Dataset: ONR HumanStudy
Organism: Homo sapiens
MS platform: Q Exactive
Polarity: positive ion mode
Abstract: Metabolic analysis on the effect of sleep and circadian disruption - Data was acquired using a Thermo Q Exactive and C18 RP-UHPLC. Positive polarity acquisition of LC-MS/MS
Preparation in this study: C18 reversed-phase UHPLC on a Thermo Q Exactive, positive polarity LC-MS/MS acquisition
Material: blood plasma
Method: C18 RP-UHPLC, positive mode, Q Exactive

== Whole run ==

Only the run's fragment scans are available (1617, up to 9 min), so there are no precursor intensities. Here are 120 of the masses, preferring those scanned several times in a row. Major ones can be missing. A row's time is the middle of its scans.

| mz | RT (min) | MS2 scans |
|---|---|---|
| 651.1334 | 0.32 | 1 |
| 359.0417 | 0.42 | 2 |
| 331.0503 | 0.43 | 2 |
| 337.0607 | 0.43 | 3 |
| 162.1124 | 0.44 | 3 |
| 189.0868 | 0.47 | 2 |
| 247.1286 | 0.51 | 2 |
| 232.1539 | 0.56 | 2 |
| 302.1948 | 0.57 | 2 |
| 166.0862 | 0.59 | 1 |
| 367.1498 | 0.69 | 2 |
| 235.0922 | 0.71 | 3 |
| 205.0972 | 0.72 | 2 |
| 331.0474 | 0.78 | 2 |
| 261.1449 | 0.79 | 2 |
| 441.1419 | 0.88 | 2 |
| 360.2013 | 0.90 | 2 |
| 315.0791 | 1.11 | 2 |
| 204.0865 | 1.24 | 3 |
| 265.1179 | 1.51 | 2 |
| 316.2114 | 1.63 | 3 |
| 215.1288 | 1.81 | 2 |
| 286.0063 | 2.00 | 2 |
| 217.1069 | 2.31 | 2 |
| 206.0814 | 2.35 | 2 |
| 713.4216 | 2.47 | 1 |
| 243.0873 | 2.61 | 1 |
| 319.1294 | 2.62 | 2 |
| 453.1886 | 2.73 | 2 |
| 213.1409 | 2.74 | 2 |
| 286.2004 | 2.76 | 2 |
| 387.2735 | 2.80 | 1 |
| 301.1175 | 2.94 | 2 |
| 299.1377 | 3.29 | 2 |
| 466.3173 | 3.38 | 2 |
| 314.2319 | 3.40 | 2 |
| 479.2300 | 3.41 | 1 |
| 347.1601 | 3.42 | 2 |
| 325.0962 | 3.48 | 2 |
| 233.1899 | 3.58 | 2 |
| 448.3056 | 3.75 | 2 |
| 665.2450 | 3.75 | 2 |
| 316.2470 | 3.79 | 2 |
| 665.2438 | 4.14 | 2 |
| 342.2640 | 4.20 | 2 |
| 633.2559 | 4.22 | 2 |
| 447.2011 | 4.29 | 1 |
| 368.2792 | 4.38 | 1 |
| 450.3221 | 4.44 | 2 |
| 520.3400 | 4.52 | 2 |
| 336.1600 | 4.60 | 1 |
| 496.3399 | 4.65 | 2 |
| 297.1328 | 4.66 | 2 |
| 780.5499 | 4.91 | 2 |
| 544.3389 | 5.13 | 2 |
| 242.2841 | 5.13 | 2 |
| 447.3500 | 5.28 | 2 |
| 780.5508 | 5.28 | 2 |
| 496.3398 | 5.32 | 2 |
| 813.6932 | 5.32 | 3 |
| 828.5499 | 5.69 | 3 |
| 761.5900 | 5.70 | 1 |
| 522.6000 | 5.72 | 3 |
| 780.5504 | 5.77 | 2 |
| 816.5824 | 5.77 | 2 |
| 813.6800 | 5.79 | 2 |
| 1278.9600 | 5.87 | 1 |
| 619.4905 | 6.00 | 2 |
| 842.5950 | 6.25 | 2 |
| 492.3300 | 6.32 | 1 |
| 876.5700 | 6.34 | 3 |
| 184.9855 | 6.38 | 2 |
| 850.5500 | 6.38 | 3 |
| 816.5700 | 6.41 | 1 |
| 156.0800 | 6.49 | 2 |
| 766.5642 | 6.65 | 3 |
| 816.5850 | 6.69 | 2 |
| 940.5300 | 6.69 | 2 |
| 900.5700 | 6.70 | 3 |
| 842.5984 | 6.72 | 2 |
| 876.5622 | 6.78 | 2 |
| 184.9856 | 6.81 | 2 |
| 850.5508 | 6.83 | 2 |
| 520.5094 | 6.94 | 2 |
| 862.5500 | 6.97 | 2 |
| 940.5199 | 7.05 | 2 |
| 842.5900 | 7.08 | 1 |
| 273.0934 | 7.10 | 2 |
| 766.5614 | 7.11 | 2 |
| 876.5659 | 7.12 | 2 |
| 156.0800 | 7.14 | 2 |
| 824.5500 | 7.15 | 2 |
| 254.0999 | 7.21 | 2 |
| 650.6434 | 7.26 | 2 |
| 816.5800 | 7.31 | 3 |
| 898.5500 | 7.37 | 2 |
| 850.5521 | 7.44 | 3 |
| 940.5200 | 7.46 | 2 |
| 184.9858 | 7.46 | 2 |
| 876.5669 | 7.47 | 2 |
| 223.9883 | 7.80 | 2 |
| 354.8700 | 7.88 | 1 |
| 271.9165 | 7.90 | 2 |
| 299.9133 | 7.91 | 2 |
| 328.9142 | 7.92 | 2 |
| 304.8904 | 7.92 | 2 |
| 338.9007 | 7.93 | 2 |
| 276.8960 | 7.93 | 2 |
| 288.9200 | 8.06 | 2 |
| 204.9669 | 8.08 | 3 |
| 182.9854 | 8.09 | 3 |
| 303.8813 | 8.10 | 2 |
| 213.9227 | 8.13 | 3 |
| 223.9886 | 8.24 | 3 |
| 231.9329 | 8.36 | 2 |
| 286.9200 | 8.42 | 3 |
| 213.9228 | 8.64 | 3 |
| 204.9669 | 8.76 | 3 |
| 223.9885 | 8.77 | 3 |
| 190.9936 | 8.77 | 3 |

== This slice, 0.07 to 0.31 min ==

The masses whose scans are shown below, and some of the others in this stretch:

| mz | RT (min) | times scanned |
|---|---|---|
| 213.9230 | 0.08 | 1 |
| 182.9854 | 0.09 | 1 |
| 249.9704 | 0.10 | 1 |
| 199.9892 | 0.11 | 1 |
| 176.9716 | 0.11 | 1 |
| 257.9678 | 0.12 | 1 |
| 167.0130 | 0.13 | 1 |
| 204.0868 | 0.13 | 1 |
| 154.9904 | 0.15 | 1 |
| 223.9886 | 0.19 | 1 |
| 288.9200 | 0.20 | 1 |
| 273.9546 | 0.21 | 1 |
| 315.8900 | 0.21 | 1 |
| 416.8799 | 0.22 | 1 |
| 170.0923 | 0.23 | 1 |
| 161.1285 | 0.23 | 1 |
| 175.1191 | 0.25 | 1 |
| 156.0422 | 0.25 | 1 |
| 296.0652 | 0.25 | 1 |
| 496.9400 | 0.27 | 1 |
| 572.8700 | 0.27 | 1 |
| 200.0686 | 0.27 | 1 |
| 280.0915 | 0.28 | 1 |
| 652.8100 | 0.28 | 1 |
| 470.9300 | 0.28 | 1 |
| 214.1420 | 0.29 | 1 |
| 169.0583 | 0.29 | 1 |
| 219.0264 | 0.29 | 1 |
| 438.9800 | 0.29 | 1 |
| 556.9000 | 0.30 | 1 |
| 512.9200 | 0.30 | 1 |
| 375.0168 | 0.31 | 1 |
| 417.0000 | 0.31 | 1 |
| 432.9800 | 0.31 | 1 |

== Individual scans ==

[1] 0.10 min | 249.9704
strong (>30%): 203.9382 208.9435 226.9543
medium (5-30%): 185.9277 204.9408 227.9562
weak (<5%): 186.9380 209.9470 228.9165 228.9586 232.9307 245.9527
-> Likely inorganic or metal-containing ion. Estimated probability 0.80.

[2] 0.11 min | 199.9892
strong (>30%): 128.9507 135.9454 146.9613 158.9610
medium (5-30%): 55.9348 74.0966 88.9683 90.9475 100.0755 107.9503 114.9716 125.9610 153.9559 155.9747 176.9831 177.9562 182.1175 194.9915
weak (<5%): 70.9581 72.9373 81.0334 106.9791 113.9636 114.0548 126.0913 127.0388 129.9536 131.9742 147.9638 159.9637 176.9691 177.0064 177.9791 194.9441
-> Likely inorganic or metal-containing ion. Estimated probability 0.80.

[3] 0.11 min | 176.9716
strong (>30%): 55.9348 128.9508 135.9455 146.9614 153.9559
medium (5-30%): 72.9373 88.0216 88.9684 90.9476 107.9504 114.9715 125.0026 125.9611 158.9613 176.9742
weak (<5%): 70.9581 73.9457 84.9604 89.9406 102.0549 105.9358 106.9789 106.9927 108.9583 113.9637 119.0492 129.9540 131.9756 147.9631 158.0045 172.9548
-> Likely inorganic or metal-containing ion. Estimated probability 0.80.

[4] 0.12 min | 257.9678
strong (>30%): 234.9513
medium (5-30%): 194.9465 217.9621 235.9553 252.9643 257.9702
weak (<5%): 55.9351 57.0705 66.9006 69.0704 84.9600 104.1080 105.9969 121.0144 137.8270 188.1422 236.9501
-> Likely inorganic or metal-containing ion. Estimated probability 0.80.

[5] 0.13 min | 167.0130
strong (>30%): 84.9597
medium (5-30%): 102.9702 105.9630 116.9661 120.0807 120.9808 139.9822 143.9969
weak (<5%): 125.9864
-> Likely inorganic or metal-containing ion. Estimated probability 0.80.

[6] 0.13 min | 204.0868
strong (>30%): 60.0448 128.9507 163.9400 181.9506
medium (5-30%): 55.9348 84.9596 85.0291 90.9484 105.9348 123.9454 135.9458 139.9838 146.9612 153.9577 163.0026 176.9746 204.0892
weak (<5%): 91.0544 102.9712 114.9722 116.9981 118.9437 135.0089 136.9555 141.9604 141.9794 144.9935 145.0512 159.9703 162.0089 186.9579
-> Best ion formula, uncertain: C8H14NO5+. This spectrum alone may not be enough to confirm it. Some main peaks are unassigned, so the spectrum may be mixed.

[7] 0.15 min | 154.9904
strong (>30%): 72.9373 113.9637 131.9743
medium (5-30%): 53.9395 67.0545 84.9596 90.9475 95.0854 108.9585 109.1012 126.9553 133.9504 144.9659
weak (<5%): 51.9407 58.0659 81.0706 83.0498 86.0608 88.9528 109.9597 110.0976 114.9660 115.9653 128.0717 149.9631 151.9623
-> Likely inorganic or metal-containing ion. Estimated probability 0.80.

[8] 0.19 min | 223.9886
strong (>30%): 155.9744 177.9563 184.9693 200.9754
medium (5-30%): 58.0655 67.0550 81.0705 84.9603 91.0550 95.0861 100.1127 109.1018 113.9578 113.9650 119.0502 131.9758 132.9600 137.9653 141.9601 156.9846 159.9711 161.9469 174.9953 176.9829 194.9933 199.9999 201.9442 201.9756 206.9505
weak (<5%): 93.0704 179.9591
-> Likely inorganic or metal-containing ion. Estimated probability 0.80.

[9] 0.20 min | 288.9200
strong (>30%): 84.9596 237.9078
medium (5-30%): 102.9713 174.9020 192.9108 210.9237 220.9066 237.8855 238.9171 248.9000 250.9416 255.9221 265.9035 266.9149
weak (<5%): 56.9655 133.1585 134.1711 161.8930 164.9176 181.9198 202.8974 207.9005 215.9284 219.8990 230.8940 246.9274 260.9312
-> Likely inorganic or metal-containing ion. Estimated probability 0.80.

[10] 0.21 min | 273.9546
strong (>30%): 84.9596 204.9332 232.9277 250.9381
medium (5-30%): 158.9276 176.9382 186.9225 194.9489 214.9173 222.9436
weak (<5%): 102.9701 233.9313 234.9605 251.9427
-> Likely inorganic or metal-containing ion. Estimated probability 0.80.

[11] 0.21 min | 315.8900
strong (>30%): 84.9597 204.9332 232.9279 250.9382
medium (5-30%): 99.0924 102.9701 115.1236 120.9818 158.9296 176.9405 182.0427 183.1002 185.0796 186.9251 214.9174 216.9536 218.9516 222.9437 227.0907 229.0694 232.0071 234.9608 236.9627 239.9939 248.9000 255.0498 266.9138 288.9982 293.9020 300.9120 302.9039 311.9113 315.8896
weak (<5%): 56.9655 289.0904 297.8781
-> Likely inorganic or metal-containing ion. Estimated probability 0.80.

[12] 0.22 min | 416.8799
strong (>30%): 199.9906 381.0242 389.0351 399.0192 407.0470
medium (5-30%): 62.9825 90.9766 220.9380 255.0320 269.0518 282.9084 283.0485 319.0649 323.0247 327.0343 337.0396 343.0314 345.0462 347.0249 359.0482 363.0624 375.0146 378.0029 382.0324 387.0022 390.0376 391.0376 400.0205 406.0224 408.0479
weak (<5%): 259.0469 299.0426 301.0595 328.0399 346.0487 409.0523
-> Likely inorganic or metal-containing ion. A better scan would help confirm this. Estimated probability 0.78.

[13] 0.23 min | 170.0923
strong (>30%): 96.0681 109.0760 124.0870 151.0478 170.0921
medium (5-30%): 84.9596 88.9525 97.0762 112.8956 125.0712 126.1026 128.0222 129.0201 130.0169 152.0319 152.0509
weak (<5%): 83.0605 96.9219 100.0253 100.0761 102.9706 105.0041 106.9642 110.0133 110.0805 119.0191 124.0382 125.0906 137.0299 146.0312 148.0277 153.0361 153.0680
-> [M+H]+ of C7H11N3O2; best candidate, uncertain: 1-Methyl-L-histidine, Cn1cnc(CC(N)C(=O)O)c1. Estimated probability 0.52.
Assigned peaks: 170.0921 = C7H12N3O2+ precursor | 126.1026 = C6H12N3+ (CO2 lost) | 125.0712 = C6H9N2O+ (CH3NO lost) | 124.0870 = C6H10N3+ (CH2O2 lost) | 109.0760 = C6H9N2+ (CH3NO2 lost) | 97.0762 = C5H9N2+ (C2H3NO2 lost) | 83.0605 = C4H7N2+ (C3H5NO2 lost)
Structure candidates for C7H11N3O2 [M+H]+, most likely first: 1-Methyl-L-histidine, Cn1cnc(CC(N)C(=O)O)c1, p=52% | 3-methylhistidine, Cn1cncc1CC(N)C(=O)O, p=42% | something else, p=6%

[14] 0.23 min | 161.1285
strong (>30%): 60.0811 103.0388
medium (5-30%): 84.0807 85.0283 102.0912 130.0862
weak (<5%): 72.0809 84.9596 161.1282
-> Best ion formula, uncertain: C7H17N2O2+. Estimated probability 0.59.
Assigned peaks: 161.1282 = C7H17N2O2+ precursor | 130.0862 = C6H12NO2+ (CH5N lost) | 102.0912 = C5H12NO+ (C2H5NO lost) | 85.0283 = C4H5O2+ | 84.0807 = C5H10N+ (C2H7NO2 lost) | 72.0809 = C4H10N+ (C3H7NO2 lost) | 60.0811 = C3H10N+

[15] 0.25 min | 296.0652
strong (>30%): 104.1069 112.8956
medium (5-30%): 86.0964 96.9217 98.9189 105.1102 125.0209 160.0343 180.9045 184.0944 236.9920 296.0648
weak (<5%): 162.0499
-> Best ion formula, uncertain: C8H20KNO6P+. Another ion of the same compound would help confirm this. Estimated probability 0.62.
Assigned peaks: 296.0648 = C8H20KNO6P+ precursor | 236.9920 = C5H11KO6P+ (C3H9N lost) | 104.1069 = C5H14NO+ | 86.0964 = C5H12N+

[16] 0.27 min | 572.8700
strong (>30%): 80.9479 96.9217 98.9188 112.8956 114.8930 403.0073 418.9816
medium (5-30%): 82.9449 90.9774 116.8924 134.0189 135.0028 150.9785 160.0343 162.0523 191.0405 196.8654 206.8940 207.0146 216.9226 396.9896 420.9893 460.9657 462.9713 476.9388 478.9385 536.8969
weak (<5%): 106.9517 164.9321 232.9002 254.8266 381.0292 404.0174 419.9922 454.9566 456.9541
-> Likely inorganic or metal-containing ion. Estimated probability 0.80.

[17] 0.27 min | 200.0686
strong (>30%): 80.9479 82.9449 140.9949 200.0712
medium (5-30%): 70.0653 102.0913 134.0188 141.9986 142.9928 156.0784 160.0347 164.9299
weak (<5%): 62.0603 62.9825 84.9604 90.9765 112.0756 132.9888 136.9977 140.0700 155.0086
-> Precursor loses C3H9N to 140.9949, H3PO4 to 102.0913. Low-mass fragments fit 70.0653 C4H8N+. Formula: undetermined. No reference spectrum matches.

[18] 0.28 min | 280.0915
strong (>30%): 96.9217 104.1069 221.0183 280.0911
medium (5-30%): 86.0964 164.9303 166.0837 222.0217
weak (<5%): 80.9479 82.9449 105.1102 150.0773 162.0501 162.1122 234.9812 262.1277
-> Likely Glycero-3-phosphocholine, C[N+](C)(C)CCOP(=O)([O-])OCC(O)CO (C8H20NO6P, [M+Na]+). Estimated probability 0.80. Likely class: Glycerophospholipids. A better scan would help confirm this.
Assigned peaks: 280.0911 = C8H20NNaO6P+ precursor | 221.0183 = C5H11NaO6P+ (piece *CCOP(=O)([O-])OCC(O)CO) | 104.1069 = C5H14NO+ choline | 86.0964 = C5H12N+
Structure candidates for C8H20NO6P [M+Na]+, most likely first: Glycero-3-phosphocholine, C[N+](C)(C)CCOP(=O)([O-])OCC(O)CO, p=80% | beta-glycerylphosphocholine, C[N+](C)(C)CCOP(=O)([O-])OC(CO)CO, p=6% | something else, p=14%

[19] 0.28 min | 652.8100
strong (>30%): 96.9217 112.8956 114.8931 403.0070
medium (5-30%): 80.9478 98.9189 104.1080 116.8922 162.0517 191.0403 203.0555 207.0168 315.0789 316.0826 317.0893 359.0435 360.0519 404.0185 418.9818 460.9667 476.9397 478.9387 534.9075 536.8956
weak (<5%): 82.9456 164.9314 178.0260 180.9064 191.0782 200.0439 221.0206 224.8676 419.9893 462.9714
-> Likely inorganic or metal-containing ion. Estimated probability 0.80.

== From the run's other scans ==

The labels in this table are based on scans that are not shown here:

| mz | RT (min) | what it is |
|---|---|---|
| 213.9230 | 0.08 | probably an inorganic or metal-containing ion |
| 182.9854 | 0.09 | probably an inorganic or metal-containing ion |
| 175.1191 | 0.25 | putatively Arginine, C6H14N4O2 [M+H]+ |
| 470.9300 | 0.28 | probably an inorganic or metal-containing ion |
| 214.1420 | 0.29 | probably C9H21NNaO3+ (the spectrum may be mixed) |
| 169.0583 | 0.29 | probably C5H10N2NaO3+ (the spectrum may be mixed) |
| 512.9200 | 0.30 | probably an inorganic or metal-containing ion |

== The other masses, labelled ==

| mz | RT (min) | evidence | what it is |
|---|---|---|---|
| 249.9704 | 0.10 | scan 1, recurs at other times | probably an inorganic or metal-containing ion (perhaps background, or a peak's tail) |
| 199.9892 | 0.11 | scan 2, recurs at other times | probably an inorganic or metal-containing ion (perhaps background, or a peak's tail) |
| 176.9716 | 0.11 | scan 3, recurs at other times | probably an inorganic or metal-containing ion (perhaps background, or a peak's tail) |
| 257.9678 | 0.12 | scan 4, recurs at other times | probably an inorganic or metal-containing ion (perhaps background, or a peak's tail) |
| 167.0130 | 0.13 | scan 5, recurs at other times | probably an inorganic or metal-containing ion (perhaps background, or a peak's tail) |
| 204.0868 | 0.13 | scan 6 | tentatively C8H14NO5+ (the spectrum may be mixed) |
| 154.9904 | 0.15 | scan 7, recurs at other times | probably an inorganic or metal-containing ion (perhaps background, or a peak's tail) |
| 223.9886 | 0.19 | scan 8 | probably an inorganic or metal-containing ion |
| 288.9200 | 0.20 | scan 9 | probably an inorganic or metal-containing ion |
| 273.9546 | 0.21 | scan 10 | probably an inorganic or metal-containing ion |
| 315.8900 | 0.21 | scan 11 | probably an inorganic or metal-containing ion |
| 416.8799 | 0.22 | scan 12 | probably an inorganic or metal-containing ion |
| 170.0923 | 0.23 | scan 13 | tentatively 1-Methyl-L-histidine, C7H11N3O2 [M+H]+ |
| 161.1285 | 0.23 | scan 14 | tentatively C7H17N2O2+ |
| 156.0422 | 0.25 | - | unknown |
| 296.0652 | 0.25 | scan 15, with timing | probably [M+K]+ of the molecule that gives 280.0915 (likely Glycero-3-phosphocholine) |
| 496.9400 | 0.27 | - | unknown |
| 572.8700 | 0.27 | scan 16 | probably an inorganic or metal-containing ion |
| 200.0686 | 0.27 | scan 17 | unknown |
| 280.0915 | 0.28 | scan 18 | likely Glycero-3-phosphocholine, C8H20NO6P [M+Na]+ |
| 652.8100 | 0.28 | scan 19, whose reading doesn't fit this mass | unknown |
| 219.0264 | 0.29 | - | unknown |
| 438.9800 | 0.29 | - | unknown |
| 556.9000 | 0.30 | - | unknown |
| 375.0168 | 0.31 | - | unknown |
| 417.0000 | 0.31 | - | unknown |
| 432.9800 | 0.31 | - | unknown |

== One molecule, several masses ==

- At 0.28 min, 2 masses probably come from one molecule, likely Glycero-3-phosphocholine (C8H20NO6P): 280.0915 [M+Na]+ and 296.0652 [M+K]+.